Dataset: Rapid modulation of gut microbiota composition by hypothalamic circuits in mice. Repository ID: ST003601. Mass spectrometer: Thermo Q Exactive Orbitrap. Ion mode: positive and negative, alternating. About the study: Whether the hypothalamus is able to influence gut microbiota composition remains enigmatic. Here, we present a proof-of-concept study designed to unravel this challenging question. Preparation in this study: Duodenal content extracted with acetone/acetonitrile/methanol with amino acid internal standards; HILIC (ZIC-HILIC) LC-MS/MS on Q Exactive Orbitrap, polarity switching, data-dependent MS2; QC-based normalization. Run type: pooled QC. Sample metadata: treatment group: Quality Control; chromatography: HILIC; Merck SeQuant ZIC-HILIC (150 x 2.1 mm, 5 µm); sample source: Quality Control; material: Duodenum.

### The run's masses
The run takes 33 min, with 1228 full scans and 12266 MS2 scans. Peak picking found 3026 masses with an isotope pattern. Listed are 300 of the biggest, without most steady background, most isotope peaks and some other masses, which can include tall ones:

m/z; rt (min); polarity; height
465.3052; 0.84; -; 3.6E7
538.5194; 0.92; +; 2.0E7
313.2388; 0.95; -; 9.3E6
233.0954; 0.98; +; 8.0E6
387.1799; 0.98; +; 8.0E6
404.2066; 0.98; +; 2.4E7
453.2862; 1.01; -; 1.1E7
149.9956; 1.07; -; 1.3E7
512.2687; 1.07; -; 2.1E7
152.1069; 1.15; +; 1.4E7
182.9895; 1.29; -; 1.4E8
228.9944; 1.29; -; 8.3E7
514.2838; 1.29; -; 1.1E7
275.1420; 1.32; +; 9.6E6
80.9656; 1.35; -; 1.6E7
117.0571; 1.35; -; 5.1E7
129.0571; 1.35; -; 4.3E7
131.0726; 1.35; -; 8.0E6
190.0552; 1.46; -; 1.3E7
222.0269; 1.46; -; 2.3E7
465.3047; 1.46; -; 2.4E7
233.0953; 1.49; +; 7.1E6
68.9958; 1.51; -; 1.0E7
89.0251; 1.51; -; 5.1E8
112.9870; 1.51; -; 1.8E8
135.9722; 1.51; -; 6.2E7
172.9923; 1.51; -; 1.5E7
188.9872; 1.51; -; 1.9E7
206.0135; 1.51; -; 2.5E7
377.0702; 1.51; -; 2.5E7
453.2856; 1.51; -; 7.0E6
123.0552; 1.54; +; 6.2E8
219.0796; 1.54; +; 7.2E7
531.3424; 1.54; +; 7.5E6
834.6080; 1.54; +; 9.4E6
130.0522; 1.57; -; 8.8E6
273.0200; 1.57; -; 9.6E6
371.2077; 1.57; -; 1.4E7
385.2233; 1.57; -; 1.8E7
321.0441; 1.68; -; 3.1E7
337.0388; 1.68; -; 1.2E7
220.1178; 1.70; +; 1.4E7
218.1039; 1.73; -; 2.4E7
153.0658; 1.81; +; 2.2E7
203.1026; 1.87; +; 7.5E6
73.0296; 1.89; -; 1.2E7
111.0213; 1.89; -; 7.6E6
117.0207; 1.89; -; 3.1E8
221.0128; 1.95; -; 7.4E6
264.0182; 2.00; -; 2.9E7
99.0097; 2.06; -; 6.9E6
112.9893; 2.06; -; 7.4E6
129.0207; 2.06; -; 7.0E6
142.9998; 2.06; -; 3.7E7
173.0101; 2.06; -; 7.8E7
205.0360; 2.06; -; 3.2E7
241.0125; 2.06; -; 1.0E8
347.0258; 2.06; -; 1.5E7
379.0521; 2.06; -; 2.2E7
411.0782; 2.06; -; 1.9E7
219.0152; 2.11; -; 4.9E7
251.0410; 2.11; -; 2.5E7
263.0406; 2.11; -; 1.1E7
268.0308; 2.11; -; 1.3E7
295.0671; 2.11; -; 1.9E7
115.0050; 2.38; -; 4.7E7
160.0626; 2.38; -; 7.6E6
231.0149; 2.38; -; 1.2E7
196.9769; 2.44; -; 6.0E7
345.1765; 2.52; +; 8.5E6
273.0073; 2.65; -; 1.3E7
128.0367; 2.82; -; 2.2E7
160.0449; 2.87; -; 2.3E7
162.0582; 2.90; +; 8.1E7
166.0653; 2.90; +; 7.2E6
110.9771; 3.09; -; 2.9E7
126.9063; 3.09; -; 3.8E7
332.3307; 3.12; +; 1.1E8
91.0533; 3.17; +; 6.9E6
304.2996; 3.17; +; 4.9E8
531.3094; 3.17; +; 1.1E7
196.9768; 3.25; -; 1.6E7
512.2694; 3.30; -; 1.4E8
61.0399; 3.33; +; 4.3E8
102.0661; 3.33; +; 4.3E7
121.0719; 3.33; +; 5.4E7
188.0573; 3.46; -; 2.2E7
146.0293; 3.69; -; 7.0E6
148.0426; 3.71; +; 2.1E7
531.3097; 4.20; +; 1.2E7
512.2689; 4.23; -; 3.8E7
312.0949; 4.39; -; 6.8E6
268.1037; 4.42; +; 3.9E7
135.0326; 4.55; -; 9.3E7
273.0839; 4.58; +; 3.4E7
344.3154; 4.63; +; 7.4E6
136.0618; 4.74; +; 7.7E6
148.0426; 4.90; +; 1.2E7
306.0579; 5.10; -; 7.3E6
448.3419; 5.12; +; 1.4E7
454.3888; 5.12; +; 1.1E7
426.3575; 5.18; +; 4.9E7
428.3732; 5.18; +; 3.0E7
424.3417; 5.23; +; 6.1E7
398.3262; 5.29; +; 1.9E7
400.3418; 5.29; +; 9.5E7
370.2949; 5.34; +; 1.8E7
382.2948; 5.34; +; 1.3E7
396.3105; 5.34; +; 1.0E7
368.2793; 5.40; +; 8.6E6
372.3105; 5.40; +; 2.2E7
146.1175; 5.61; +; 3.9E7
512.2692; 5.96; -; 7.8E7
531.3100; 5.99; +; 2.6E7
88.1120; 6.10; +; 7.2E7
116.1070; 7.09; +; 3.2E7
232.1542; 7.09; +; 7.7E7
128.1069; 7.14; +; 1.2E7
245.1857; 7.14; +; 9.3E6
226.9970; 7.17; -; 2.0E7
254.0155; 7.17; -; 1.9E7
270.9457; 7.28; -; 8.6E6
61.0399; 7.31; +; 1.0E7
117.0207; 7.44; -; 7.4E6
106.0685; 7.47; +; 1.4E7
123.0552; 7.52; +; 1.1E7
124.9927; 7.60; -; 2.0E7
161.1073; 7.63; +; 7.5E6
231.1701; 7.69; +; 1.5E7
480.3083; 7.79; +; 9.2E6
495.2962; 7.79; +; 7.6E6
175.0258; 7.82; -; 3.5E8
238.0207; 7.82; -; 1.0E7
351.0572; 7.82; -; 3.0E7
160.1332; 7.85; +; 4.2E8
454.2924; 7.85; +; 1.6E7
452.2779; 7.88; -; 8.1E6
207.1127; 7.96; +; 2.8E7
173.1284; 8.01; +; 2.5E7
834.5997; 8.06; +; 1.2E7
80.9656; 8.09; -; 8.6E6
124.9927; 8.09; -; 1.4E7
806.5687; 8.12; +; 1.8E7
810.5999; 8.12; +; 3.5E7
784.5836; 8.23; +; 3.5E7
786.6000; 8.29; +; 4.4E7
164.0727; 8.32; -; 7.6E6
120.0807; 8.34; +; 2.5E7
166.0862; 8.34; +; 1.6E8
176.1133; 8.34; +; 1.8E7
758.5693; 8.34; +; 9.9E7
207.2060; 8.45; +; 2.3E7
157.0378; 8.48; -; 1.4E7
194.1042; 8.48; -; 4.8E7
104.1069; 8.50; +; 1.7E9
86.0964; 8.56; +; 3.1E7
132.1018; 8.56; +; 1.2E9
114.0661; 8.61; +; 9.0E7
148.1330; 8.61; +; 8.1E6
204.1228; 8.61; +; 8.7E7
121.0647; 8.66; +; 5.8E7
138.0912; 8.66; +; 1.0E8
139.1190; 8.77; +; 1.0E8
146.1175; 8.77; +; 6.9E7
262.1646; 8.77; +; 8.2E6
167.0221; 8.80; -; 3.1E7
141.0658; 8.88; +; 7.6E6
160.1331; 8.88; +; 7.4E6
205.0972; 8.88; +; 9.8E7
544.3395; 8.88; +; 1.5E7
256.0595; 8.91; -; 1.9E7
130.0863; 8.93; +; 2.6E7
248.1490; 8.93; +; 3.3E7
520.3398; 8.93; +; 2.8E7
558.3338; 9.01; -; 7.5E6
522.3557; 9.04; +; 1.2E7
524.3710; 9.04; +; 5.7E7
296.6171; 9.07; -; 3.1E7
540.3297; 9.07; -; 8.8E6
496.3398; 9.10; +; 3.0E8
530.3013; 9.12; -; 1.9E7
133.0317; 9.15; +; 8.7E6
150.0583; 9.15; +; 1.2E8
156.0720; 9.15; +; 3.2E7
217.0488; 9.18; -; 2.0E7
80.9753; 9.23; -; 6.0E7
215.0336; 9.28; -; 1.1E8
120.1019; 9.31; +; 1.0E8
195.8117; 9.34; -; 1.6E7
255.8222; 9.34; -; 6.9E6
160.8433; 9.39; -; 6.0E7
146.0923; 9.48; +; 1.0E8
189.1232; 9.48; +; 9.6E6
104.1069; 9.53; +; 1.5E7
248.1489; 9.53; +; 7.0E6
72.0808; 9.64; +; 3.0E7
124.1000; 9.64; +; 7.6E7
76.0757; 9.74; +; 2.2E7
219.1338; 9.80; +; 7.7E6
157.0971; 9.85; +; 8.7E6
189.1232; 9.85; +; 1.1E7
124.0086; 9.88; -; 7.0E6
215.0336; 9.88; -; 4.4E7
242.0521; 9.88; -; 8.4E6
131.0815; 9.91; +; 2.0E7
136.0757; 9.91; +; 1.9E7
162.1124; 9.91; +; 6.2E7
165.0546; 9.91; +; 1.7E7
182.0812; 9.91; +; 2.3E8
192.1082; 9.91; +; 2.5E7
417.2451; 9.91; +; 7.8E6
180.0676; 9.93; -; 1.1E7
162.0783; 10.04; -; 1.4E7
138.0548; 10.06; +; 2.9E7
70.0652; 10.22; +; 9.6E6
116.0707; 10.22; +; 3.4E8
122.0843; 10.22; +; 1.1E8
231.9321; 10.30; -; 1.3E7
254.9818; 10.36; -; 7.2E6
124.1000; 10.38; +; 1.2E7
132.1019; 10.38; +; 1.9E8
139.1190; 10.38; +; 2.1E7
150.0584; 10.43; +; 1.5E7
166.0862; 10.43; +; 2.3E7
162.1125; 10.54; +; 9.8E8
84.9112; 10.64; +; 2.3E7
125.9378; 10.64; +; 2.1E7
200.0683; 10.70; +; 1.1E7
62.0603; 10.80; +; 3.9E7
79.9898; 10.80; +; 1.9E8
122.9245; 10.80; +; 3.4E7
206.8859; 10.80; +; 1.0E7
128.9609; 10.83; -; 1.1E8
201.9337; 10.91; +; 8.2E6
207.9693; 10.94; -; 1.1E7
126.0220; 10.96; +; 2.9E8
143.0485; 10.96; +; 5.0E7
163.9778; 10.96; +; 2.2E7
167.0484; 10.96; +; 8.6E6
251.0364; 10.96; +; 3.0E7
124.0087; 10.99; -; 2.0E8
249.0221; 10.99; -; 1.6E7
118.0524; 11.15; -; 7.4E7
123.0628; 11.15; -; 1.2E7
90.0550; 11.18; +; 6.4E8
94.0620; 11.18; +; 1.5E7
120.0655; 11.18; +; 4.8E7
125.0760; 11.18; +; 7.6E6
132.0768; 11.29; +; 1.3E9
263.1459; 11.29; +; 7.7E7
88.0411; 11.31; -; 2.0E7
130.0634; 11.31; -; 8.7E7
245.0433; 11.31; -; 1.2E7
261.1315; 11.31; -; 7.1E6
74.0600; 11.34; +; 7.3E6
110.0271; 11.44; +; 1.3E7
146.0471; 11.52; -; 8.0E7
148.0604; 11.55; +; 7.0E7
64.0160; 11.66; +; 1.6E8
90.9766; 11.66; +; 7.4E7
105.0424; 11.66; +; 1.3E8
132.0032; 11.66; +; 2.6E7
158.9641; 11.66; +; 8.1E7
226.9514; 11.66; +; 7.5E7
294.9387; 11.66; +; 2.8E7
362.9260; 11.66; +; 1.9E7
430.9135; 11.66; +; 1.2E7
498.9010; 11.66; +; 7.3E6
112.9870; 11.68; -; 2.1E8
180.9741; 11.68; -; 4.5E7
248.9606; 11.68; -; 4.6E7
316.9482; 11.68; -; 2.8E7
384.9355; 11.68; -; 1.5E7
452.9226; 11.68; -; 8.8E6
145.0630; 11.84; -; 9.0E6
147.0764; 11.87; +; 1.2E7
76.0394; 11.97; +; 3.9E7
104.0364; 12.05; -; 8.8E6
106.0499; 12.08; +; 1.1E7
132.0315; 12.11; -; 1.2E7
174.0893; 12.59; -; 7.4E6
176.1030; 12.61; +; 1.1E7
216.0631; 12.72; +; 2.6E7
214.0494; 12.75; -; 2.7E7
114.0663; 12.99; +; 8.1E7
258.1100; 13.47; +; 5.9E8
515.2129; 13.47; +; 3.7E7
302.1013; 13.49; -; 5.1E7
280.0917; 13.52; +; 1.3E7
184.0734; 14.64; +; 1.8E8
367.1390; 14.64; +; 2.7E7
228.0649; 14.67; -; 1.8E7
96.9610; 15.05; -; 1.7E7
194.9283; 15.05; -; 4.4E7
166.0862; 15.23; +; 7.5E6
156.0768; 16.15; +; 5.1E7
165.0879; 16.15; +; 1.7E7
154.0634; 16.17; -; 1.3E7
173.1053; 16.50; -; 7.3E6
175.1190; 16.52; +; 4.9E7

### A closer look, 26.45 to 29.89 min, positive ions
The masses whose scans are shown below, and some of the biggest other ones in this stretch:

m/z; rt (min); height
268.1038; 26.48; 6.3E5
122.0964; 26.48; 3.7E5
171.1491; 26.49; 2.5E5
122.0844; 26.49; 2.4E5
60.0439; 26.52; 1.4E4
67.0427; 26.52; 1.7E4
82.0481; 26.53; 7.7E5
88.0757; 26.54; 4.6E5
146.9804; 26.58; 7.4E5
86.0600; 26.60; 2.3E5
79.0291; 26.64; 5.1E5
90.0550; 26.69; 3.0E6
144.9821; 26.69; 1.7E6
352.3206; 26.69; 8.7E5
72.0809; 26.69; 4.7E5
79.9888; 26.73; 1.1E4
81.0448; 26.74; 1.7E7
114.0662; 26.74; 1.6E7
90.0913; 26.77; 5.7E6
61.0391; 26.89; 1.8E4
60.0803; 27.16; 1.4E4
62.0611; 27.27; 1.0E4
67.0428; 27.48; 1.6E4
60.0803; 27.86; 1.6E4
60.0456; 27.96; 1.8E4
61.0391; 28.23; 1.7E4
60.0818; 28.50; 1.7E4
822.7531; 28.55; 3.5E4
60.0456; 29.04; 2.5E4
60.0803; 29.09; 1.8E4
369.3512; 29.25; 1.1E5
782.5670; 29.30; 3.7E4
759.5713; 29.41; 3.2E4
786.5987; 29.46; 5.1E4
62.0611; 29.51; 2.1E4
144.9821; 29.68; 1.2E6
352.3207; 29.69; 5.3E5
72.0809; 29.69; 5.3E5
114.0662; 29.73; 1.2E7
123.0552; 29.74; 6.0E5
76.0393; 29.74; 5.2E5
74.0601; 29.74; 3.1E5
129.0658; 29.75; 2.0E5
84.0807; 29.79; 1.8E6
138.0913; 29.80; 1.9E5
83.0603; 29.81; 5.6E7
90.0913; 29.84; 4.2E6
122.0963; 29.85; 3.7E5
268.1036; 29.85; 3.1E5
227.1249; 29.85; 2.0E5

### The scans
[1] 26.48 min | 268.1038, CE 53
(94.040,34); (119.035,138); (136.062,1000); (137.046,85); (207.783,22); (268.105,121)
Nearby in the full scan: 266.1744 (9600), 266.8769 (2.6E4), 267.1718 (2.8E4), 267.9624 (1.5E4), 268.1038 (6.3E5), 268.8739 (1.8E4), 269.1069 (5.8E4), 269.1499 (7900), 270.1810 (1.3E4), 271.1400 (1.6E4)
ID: Peaks explained: 137.046 C5H5N4O+, 136.062 C5H6N5+, 119.035 C5H3N4+. [M+H]+ of C10H13N5O4, probably Adenosine, Nc1ncnc2c1ncn2C1OC(CO)C(O)C1O. Confidence 0.84. Class: Purine nucleosides.
Possible structures for C10H13N5O4 [M+H]+ (probability):
Adenosine, Nc1ncnc2c1ncn2C1OC(CO)C(O)C1O 0.84
something else 0.16

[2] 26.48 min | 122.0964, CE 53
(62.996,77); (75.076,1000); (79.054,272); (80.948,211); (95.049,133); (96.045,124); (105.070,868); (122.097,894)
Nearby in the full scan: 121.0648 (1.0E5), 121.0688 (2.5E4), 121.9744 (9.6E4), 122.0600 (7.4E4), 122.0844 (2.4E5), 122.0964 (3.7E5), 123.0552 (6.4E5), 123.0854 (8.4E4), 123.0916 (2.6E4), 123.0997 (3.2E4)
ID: Assigned ions: 105.070 C8H9+, 79.054 C6H7+. Ion formula C8H12N+; adduct and structure open. The spectrum may be mixed.

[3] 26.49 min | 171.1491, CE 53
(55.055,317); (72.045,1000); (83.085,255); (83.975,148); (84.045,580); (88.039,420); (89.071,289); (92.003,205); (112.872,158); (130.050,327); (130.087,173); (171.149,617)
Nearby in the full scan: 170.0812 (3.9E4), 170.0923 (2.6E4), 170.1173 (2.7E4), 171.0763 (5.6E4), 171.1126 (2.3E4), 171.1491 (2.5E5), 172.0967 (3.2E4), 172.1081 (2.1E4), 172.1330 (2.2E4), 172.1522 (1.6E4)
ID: Fragments: 84.045 C4H6NO+, 72.045 C3H6NO+. [M+H]+ of C9H18N2O; best candidate, uncertain: 3-Cyclohexyl-1,1-dimethylurea, CN(C)C(=O)NC1CCCCC1. Confidence 0.59.
Possible structures for C9H18N2O [M+H]+ (probability):
3-Cyclohexyl-1,1-dimethylurea, CN(C)C(=O)NC1CCCCC1 0.59
N,N,4,4,6-pentamethyl-5,6-dihydro-1,3-oxazin-2-amine, CC1CC(C)(C)N=C(N(C)C)O1 0.10
something else 0.31

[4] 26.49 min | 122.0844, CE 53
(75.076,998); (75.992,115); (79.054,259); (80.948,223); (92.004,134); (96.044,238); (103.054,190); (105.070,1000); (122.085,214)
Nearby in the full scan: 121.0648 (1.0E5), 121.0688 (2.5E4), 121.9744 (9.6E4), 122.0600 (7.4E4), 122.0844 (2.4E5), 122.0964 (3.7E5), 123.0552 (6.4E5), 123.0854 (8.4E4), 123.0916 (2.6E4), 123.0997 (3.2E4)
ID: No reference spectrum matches. No confident formula. Low-mass fragments fit 79.054 C6H7+. The spectrum may be mixed.

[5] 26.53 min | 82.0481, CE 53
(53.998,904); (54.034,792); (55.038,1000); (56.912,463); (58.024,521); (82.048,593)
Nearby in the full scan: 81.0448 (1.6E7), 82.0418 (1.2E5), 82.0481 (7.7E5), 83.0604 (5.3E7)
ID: Ion formula C4H5N2+; adduct and structure open. The selected precursor is its M+1 isotope peak.

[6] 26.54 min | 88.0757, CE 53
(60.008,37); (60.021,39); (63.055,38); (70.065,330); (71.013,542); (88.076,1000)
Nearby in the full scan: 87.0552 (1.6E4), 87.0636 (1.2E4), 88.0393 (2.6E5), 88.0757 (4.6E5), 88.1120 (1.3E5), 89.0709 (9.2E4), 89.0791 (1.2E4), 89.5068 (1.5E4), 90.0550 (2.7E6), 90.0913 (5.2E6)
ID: Ion C4H10NO+, likely [M+H]+ of C4H9NO; structure open.

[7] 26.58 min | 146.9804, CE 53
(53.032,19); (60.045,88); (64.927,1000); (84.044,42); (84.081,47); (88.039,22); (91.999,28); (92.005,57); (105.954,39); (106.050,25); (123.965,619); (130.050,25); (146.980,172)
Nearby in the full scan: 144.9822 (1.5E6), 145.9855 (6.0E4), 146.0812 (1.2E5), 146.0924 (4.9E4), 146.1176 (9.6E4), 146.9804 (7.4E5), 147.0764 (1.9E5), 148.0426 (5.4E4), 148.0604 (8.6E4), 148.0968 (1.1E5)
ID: Likely inorganic or metal-containing ion. Confidence 0.80.

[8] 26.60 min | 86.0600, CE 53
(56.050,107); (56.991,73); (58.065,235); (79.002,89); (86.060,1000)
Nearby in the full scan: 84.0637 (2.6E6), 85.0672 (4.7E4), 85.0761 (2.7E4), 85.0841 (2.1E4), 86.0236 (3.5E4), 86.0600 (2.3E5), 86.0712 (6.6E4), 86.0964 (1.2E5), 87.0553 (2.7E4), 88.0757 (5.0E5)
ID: Peaks explained: 58.065 C3H8N+, 56.050 C3H6N+. Ion C4H8NO+, likely [M+H]+ of C4H7NO; structure open. Confidence 0.75.
Possible structures for C4H7NO [M+H]+ (probability):
2-methylaziridine-1-carbaldehyde, CC1CN1C=O 0.06
2-(methylamino)cyclopropan-1-one, CNC1CC1=O 0.04
something else 0.90

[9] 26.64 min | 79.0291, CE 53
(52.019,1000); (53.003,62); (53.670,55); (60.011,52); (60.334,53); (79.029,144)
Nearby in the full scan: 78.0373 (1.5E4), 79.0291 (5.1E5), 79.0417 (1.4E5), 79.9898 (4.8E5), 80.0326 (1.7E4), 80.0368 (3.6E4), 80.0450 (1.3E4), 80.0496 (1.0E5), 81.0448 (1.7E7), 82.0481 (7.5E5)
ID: Ion C4H3N2+, likely [M+H]+ of C4H2N2; structure open. Confidence 0.77.
Possible structures for C4H2N2 [M+H]+ (probability):
fumaronitrile, N#CC=CC#N 0.13
2,6-diazabicyclo[2.2.0]hexa-1(6),2,4-triene, c1nc2ncc1-2 0.03
something else 0.84

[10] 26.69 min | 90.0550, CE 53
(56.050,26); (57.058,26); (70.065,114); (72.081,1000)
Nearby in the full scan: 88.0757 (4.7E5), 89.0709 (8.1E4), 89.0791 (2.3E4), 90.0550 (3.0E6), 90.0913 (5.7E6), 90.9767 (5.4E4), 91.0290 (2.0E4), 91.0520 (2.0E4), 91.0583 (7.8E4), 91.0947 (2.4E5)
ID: Ion formula C3H8NO2+; adduct and structure open. Much of the strong signal is not assigned to this ion. The spectrum may be mixed.

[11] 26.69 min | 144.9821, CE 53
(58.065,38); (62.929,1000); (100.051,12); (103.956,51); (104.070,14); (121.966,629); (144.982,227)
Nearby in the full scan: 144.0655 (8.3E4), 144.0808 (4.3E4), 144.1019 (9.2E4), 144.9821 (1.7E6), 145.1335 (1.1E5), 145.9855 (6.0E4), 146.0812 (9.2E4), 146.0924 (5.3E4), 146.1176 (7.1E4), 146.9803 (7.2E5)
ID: Likely inorganic or metal-containing ion. Confidence 0.80.

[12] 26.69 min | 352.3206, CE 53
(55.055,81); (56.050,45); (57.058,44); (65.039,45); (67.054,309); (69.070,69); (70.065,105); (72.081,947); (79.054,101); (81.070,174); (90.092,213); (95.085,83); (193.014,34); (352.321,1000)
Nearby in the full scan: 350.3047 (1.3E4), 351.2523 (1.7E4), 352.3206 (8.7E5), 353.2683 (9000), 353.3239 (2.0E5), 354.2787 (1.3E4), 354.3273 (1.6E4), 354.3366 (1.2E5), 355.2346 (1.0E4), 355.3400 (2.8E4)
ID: Assigned ions: 72.081 C4H10N+, 67.054 C5H7+. Tentatively 2-(dimethylamino)ethyl (9Z,12Z)-octadeca-9,12-dienoate, CCCCCC=CCC=CCCCCCCCC(=O)OCCN(C)C or a related isomer (C22H41NO2, [M+H]+). Confidence 0.56. Class: Fatty Acyls.

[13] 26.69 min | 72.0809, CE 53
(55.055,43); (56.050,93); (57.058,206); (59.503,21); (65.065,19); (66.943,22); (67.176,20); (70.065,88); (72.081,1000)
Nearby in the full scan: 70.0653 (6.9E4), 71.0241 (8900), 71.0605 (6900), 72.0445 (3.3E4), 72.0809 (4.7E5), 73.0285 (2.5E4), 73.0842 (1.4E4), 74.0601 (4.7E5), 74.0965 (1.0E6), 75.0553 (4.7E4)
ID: Ion formula C4H10N+; adduct and structure open. Confidence 1.00.

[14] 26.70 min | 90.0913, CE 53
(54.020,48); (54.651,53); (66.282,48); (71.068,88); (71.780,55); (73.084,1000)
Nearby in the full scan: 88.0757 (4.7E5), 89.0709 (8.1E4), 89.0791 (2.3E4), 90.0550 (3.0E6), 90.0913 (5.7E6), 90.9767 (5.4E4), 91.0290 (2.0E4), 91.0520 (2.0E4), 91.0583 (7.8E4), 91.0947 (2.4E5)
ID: Tentative composition C4H12NO+. Much of the strong signal is not assigned to this ion.

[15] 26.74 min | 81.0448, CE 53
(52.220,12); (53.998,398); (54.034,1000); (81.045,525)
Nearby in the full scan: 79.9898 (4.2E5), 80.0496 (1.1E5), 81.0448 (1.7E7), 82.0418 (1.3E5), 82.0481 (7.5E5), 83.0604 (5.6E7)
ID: Ion C4H5N2+, likely [M+H]+ of C4H4N2; structure open. Confidence 0.88.
Possible structures for C4H4N2 [M+H]+ (probability):
Pyrimidine, c1cncnc1 0.29
Pyridazine, c1ccnnc1 0.07
Pyrazine, c1cnccn1 0.07
something else 0.57

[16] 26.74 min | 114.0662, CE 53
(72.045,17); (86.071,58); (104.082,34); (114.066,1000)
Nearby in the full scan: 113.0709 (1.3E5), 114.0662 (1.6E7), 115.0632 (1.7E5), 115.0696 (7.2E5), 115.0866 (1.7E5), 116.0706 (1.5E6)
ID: [M+H]+ of C4H7N3O, probably Creatinine, CN1CC(=O)NC1=N. Confidence 0.71.
Possible structures (probability):
Creatinine, CN1CC(=O)NC1=N as [M+H]+ 0.71
Creatine, CN(CC(=O)O)C(=N)N as [M+H-H2O]+ 0.05
something else 0.24

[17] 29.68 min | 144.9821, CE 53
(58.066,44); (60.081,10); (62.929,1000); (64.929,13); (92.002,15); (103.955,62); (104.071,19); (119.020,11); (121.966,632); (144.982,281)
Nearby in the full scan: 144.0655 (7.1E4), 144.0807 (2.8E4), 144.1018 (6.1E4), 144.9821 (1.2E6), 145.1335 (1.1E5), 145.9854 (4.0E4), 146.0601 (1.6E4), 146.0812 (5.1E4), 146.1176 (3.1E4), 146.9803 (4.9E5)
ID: Likely inorganic or metal-containing ion. Confidence 0.80.

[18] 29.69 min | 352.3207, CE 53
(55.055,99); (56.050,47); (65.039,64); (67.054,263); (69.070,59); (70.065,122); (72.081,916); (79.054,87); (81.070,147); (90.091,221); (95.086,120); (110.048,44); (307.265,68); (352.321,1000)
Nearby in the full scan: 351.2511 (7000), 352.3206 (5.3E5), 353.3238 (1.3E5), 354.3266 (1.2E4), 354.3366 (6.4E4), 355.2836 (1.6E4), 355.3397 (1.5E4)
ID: Tentatively 2-(dimethylamino)ethyl (9Z,12Z)-octadeca-9,12-dienoate, CCCCCC=CCC=CCCCCCCCC(=O)OCCN(C)C or a related isomer (C22H41NO2, [M+H]+). Confidence 0.55. Class: Fatty Acyls.

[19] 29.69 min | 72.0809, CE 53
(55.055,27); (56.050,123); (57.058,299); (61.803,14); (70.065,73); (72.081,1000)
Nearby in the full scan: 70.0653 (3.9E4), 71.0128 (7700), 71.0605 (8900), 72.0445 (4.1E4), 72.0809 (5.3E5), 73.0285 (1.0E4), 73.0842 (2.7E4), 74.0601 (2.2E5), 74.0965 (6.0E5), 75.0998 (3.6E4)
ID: Ion formula C4H10N+; adduct and structure open. Confidence 1.00.

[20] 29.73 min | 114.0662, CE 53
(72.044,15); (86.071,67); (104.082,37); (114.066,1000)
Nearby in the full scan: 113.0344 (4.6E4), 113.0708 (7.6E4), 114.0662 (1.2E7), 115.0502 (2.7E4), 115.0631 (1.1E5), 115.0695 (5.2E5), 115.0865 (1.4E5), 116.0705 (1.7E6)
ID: Assigned ions: 86.071 C3H8N3+, 72.044 C3H6NO+. [M+H]+ of C4H7N3O, probably Creatinine, CN1CC(=O)NC1=N. Confidence 0.71.
Possible structures (probability):
Creatinine, CN1CC(=O)NC1=N as [M+H]+ 0.71
Creatine, CN(CC(=O)O)C(=N)N as [M+H-H2O]+ 0.05
something else 0.24

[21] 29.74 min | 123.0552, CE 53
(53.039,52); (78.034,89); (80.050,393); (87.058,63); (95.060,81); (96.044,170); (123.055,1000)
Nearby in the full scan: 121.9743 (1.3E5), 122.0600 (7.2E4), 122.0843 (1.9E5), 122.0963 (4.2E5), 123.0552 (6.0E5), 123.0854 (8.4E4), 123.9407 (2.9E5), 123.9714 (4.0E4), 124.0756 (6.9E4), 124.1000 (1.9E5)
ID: [M+H]+ of C6H6N2O; best candidate, uncertain: Nicotinamide, NC(=O)c1cccnc1. Confidence 0.63. Class: Pyridines and derivatives.
Possible structures for C6H6N2O [M+H]+ (probability):
Nicotinamide, NC(=O)c1cccnc1 0.63
something else 0.37

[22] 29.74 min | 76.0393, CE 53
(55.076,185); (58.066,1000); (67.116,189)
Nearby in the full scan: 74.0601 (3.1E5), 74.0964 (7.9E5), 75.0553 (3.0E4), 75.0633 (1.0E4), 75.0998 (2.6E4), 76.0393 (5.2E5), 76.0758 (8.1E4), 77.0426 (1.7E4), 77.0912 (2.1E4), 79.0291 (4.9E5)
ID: Tentative composition C2H6NO2+. A better scan would help confirm this. Much of the strong signal is not assigned to this ion.

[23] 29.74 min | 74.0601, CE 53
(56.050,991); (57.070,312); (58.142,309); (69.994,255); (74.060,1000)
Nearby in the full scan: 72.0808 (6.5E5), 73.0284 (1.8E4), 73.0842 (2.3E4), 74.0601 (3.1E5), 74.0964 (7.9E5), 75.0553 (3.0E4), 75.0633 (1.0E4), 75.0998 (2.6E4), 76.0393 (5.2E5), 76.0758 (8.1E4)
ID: Ion C3H8NO+, likely [M+H]+ of C3H7NO; structure open. Confidence 0.77. The spectrum may be mixed.
Possible structures for C3H7NO [M+H]+ (probability):
Acetone oxime, CC(C)=NO 0.14
2-aminoprop-2-en-1-ol, C=C(N)CO 0.03
something else 0.83

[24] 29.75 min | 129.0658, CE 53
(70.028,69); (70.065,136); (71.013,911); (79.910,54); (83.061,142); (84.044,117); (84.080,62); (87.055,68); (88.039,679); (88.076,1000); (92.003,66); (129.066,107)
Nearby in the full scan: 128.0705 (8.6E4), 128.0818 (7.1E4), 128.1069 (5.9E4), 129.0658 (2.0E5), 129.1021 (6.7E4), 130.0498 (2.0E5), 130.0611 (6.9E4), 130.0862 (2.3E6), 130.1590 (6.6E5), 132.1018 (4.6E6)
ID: Fragment formulas: 88.039 C3H6NO2+, 84.044 C4H6NO+, 83.061 C4H7N2+, 71.013 C3H3O2+, 70.065 C4H8N+, 70.028 C3H4NO+. Ion formula C5H9N2O2+; adduct and structure open. Confidence 1.00. Class: Carboxylic acids and derivatives.

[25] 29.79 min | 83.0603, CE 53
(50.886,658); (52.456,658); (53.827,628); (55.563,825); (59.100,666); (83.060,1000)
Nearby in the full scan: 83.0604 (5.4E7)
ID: Ion formula C4H7N2+; adduct and structure open. A better scan would help confirm this. Much of the strong signal is not assigned to this ion.

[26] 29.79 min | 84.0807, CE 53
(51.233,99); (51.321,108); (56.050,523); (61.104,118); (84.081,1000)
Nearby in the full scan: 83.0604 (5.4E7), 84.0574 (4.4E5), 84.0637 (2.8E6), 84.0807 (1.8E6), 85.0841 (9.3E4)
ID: Ion formula C5H10N+; adduct and structure open. A better scan would help confirm this. Confidence 0.98. The spectrum may be mixed.
Possible structures for C5H9N [M+H]+ (probability):
Pentanenitrile, CCCCC#N 0.09
2-Methylbutyronitrile, CCC(C)C#N 0.04
something else 0.87

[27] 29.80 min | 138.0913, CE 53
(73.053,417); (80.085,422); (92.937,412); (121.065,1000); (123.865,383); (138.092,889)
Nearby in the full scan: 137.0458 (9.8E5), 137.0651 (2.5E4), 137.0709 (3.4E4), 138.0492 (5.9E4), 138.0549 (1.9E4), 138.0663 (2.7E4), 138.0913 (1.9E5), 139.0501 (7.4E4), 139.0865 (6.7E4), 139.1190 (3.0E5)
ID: Ion C8H12NO+, likely [M+H]+ of C8H11NO; structure open. Confidence 0.77.
Possible structures for C8H11NO [M+H]+ (probability):
Tyramine, NCCc1ccc(O)cc1 0.27
1-(furan-3-yl)-2-methylprop-2-en-1-amine, C=C(C)C(N)c1ccoc1 0.04
something else 0.69

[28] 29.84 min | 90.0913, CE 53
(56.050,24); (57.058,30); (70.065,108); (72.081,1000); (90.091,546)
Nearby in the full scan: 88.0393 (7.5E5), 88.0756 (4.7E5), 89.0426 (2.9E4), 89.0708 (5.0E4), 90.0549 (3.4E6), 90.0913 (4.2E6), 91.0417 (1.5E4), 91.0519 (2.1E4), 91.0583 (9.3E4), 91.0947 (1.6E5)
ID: [M+H]+ of C4H11NO, probably Dimethylethanolamine, CN(C)CCO. Confidence 0.77. Class: Organonitrogen compounds.
Possible structures for C4H11NO [M+H]+ (probability):
Dimethylethanolamine, CN(C)CCO 0.77
something else 0.23

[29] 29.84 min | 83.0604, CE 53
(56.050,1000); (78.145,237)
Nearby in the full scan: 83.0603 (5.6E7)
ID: [M+H]+ of C4H6N2; best candidate, uncertain: Fomepizole, Cc1cn[nH]c1. Confidence 0.64. Class: Azoles. A better scan would help confirm this.
Possible structures for C4H6N2 [M+H]+ (probability):
Fomepizole, Cc1cn[nH]c1 0.64
4-methylimidazole, Cc1cnc[nH]1 0.05
something else 0.31

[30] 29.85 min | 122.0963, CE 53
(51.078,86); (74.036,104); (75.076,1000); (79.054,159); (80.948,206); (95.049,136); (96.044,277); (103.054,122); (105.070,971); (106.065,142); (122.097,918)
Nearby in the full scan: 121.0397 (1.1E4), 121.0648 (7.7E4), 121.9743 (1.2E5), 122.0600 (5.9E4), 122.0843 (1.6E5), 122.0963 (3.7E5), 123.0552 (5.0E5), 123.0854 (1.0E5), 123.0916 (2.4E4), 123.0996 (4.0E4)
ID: [M+H]+ of C8H11N; best candidate, uncertain: Phenethylamine, NCCc1ccccc1.

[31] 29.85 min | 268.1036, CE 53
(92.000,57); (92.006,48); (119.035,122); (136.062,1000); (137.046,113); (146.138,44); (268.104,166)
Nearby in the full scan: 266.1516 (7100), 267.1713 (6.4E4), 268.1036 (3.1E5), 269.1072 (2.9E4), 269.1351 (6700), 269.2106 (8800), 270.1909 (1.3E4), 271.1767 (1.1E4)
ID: [M+H]+ of C10H13N5O4, probably Adenosine, Nc1ncnc2c1ncn2C1OC(CO)C(O)C1O. Confidence 0.84. Class: Purine nucleosides.
Possible structures for C10H13N5O4 [M+H]+ (probability):
Adenosine, Nc1ncnc2c1ncn2C1OC(CO)C(O)C1O 0.84
something else 0.16

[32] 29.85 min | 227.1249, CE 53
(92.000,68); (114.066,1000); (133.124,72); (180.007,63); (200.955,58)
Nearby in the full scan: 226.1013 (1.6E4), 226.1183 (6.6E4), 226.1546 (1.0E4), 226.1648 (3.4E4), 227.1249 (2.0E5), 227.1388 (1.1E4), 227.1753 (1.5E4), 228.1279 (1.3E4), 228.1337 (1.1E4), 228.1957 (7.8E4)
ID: Tentative composition C8H15N6O2+. Another ion of the same compound would help confirm this. Confidence 0.69.

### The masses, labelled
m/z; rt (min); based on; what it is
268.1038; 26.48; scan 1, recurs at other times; likely Adenosine, C10H13N5O4 [M+H]+ (perhaps background, or a peak's tail)
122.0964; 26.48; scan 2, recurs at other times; probably C8H12N+ (the spectrum may be mixed) (perhaps background, or a peak's tail)
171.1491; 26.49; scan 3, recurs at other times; tentatively 3-Cyclohexyl-1,1-dimethylurea, C9H18N2O [M+H]+ (perhaps background, or a peak's tail)
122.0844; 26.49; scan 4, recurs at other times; not assigned (perhaps background, or a peak's tail)
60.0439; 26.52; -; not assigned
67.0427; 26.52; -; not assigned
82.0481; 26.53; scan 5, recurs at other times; perhaps an isotope peak of C4H5N2+ (perhaps background, or a peak's tail)
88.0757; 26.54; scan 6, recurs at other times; probably C4H9NO [M+H]+ (perhaps background, or a peak's tail)
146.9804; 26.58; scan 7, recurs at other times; probably an inorganic or metal-containing ion (perhaps background, or a peak's tail)
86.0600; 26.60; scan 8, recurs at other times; probably C4H7NO [M+H]+ (perhaps background, or a peak's tail)
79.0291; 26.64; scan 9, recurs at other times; probably C4H2N2 [M+H]+ (perhaps background, or a peak's tail)
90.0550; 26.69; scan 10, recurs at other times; probably C3H8NO2+ (the spectrum may be mixed) (perhaps background, or a peak's tail)
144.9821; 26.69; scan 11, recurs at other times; probably an inorganic or metal-containing ion (perhaps background, or a peak's tail)
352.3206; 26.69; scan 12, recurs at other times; tentatively 2-(dimethylamino)ethyl (9Z,12Z)-octadeca-9,12-dienoate or an isomer, C22H41NO2 [M+H]+ (perhaps background, or a peak's tail)
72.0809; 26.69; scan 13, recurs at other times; C4H10N+ (perhaps background, or a peak's tail)
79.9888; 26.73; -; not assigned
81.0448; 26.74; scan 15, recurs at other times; probably C4H4N2 [M+H]+ (perhaps background, or a peak's tail)
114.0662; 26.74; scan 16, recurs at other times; likely Creatinine, C4H7N3O [M+H]+ (perhaps background, or a peak's tail)
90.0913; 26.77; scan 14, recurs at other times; tentatively C4H12NO+ (the spectrum may be mixed) (perhaps background, or a peak's tail)
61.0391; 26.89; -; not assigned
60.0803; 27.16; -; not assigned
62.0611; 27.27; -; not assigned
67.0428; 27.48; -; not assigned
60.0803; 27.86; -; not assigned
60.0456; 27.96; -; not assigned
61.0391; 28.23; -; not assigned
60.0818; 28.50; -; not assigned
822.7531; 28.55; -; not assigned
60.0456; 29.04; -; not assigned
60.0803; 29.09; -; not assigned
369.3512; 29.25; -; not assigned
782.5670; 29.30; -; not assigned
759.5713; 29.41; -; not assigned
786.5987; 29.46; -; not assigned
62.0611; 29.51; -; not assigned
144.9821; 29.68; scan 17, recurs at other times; probably an inorganic or metal-containing ion (perhaps background, or a peak's tail)
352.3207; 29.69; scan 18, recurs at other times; tentatively 2-(dimethylamino)ethyl (9Z,12Z)-octadeca-9,12-dienoate or an isomer, C22H41NO2 [M+H]+ (perhaps background, or a peak's tail)
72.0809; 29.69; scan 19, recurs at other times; C4H10N+ (perhaps background, or a peak's tail)
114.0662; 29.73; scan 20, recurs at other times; likely Creatinine, C4H7N3O [M+H]+ (perhaps background, or a peak's tail)
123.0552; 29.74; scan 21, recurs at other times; tentatively Nicotinamide, C6H6N2O [M+H]+ (perhaps background, or a peak's tail)
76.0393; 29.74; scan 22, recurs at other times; tentatively C2H6NO2+ (the spectrum may be mixed) (perhaps background, or a peak's tail)
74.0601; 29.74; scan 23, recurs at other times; probably C3H7NO [M+H]+ (the spectrum may be mixed) (perhaps background, or a peak's tail)
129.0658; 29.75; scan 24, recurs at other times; C5H9N2O2+ (perhaps background, or a peak's tail)
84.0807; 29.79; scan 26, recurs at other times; probably C5H10N+ (the spectrum may be mixed) (perhaps background, or a peak's tail)
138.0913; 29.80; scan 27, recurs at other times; probably C8H11NO [M+H]+ (perhaps background, or a peak's tail)
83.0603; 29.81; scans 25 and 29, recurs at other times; tentatively Fomepizole, C4H6N2 [M+H]+ (perhaps background, or a peak's tail)
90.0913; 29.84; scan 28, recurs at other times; likely Dimethylethanolamine, C4H11NO [M+H]+ (perhaps background, or a peak's tail)
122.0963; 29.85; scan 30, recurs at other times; tentatively Phenethylamine, C8H11N [M+H]+ (perhaps background, or a peak's tail)
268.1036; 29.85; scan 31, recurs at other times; likely Adenosine, C10H13N5O4 [M+H]+ (perhaps background, or a peak's tail)
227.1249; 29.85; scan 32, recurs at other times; tentatively C8H15N6O2+ (perhaps background, or a peak's tail)